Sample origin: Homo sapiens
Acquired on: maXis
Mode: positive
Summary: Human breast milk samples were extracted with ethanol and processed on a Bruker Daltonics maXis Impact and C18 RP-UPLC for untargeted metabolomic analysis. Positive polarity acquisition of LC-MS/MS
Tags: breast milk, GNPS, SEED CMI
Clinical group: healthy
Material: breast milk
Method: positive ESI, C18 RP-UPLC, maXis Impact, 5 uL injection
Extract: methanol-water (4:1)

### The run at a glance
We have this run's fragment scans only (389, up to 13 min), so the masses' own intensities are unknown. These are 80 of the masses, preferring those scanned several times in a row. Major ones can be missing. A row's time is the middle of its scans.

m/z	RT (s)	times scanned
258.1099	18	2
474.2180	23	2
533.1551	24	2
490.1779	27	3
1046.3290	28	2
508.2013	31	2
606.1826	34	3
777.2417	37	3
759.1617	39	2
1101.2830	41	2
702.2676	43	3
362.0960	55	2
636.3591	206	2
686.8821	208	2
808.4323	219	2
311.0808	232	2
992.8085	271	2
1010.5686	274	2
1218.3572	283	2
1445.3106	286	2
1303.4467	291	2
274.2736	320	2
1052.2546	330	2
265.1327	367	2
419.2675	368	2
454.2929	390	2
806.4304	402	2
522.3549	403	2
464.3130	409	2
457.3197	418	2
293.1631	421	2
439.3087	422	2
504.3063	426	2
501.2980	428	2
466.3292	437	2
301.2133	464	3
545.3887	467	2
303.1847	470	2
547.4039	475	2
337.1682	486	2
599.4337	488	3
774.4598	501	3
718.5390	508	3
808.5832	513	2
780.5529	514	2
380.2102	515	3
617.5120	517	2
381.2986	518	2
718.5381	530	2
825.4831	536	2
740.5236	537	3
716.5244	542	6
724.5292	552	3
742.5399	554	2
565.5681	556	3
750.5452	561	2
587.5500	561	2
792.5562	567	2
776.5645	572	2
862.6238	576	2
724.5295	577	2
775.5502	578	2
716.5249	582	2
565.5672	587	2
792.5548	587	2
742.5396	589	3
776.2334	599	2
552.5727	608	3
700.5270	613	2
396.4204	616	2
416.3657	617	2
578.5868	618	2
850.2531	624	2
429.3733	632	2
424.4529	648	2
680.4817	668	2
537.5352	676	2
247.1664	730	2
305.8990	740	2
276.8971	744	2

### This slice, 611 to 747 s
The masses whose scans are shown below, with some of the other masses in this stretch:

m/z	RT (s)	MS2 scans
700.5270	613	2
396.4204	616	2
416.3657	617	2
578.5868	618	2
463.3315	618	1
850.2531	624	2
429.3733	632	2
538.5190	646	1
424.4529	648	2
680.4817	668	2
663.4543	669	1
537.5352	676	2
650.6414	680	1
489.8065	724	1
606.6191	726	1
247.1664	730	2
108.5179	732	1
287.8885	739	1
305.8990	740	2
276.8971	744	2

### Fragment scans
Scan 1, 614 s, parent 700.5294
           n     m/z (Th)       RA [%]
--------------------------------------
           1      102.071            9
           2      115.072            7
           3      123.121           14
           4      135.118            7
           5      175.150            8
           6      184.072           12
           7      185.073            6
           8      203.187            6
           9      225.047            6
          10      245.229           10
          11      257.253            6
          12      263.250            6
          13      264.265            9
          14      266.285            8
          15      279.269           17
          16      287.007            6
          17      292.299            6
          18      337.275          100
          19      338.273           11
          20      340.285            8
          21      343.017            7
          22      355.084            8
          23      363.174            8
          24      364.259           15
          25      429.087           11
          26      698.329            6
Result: Composition C39H75NO7P+; not identified further. Likely class: Glycerophospholipids. This scan alone may not settle the call.
Fragment ions:
- 363.174: C20H28O4P+
- 340.285: C20H38NO3+
- 337.275: C21H37O3+
- 279.269: C19H35O+
- 266.285: C18H36N+
- 135.118: C10H15+

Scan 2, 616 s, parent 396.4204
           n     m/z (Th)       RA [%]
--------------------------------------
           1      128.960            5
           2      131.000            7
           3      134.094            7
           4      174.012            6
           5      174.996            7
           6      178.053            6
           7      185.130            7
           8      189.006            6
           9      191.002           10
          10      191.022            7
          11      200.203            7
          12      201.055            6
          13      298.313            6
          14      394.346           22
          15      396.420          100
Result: Composition C26H54NO+; not identified further. This scan alone may not settle the call.

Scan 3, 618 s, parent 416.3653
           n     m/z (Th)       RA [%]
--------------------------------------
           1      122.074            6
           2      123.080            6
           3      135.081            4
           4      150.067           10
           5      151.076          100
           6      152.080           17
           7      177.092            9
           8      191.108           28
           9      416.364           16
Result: Small ions: 151.076 C9H11O2+, 123.080 C8H11O+.

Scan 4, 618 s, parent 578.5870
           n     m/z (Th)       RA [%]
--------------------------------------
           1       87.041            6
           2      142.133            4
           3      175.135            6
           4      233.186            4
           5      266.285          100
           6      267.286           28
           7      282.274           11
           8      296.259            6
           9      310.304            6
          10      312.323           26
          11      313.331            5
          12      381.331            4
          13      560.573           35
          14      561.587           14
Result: Composition C38H76NO2+; not identified further. This scan alone may not settle the call.
Fragment ions:
- 296.259: C18H34NO2+
- 266.285: C18H36N+

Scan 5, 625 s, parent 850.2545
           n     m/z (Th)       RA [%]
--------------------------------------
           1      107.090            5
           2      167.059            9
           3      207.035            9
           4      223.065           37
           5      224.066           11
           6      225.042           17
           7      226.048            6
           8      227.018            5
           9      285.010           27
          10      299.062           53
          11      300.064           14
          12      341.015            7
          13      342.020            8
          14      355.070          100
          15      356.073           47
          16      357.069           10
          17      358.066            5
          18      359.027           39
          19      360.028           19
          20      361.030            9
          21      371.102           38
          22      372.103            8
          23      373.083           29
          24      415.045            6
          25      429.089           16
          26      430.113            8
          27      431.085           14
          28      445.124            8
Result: Reads as siloxane background ion.

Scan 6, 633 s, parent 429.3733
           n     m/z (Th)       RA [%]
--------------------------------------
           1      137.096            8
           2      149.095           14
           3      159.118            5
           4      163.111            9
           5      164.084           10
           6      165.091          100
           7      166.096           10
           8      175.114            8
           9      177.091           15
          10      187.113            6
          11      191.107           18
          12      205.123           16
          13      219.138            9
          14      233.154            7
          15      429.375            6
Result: Likely formula C29H48O2 ([M+H]+, ion C29H49O2+). Likely class: Prenol lipids.
Fragment ions:
- 429.375: C29H49O2+ (precursor)
- 233.154: C15H21O2+
- 219.138: C14H19O2+
- 205.123: C13H17O2+
- 191.107: C12H15O2+
- 187.113: C13H15O+
- 177.091: C11H13O2+
- 165.091: C10H13O2+
- 164.084: C10H12O2+•
- 163.111: C11H15O+
- 159.118: C12H15+
- 137.096: C9H13O+

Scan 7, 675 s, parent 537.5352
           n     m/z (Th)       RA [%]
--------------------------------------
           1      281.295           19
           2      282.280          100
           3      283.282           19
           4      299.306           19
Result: Tentatively N-[2-(hexadecanoylamino)ethyl]hexadecanamide, CCCCCCCCCCCCCCCC(=O)NCCNC(=O)CCCCCCCCCCCCCCC or a related isomer (C34H68N2O2, [M+H]+). Likely class: Fatty Acyls.
Fragment ions:
- 299.306: C18H39N2O+
- 282.280: C18H36NO+

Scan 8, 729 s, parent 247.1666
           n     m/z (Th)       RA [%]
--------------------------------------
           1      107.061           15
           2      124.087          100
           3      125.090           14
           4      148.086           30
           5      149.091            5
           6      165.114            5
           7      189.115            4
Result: Composition C12H19N6+; not identified further. This scan alone may not settle the call.
Fragment ions:
- 189.115: C10H13N4+
- 165.114: C8H13N4+
- 124.087: C6H10N3+
- 107.061: C6H7N2+

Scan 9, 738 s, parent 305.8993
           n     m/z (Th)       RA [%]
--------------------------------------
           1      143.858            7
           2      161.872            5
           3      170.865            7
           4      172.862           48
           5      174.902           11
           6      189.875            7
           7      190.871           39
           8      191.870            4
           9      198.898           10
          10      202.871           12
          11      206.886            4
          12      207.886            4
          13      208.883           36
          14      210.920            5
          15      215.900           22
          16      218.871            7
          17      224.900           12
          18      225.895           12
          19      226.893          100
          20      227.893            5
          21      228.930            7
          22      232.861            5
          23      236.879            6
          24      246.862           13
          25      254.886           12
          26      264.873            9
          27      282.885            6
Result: Reads as inorganic or metal-containing ion.

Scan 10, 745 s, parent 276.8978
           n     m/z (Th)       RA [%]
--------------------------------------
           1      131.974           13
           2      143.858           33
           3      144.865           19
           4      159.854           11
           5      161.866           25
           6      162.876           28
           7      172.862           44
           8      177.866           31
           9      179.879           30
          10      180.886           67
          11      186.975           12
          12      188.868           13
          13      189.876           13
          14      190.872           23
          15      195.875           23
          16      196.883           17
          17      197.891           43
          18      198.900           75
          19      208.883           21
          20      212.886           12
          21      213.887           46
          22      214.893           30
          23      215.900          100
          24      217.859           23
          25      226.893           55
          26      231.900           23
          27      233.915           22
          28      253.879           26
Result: Reads as inorganic or metal-containing ion.

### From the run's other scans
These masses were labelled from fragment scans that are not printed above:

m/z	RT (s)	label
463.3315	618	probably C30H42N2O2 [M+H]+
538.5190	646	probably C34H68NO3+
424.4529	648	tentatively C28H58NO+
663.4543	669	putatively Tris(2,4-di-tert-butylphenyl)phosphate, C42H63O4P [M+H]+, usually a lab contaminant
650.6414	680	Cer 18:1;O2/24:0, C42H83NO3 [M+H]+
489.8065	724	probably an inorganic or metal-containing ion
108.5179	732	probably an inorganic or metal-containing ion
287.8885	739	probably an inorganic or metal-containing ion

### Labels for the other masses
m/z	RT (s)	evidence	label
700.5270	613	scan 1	probably C39H75NO7P+
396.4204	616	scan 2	probably C26H54NO+
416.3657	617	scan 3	not assigned
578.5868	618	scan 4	probably C38H76NO2+
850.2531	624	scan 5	probably a siloxane background ion
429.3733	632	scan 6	probably C29H48O2 [M+H]+
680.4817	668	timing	probably [M+NH4]+ of the molecule that gives 663.4543 (putatively Tris(2,4-di-tert-butylphenyl)phosphate), usually a lab contaminant
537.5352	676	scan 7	tentatively N-[2-(hexadecanoylamino)ethyl]hexadecanamide or an isomer, C34H68N2O2 [M+H]+, usually a lab contaminant
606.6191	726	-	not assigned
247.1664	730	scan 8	probably C12H19N6+
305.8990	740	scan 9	probably an inorganic or metal-containing ion
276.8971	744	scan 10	probably an inorganic or metal-containing ion

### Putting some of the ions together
- At 669 s, 2 masses probably come from one molecule, putatively Tris(2,4-di-tert-butylphenyl)phosphate (C42H63O4P), usually a lab contaminant: 663.4543 [M+H]+ and 680.4817 [M+NH4]+.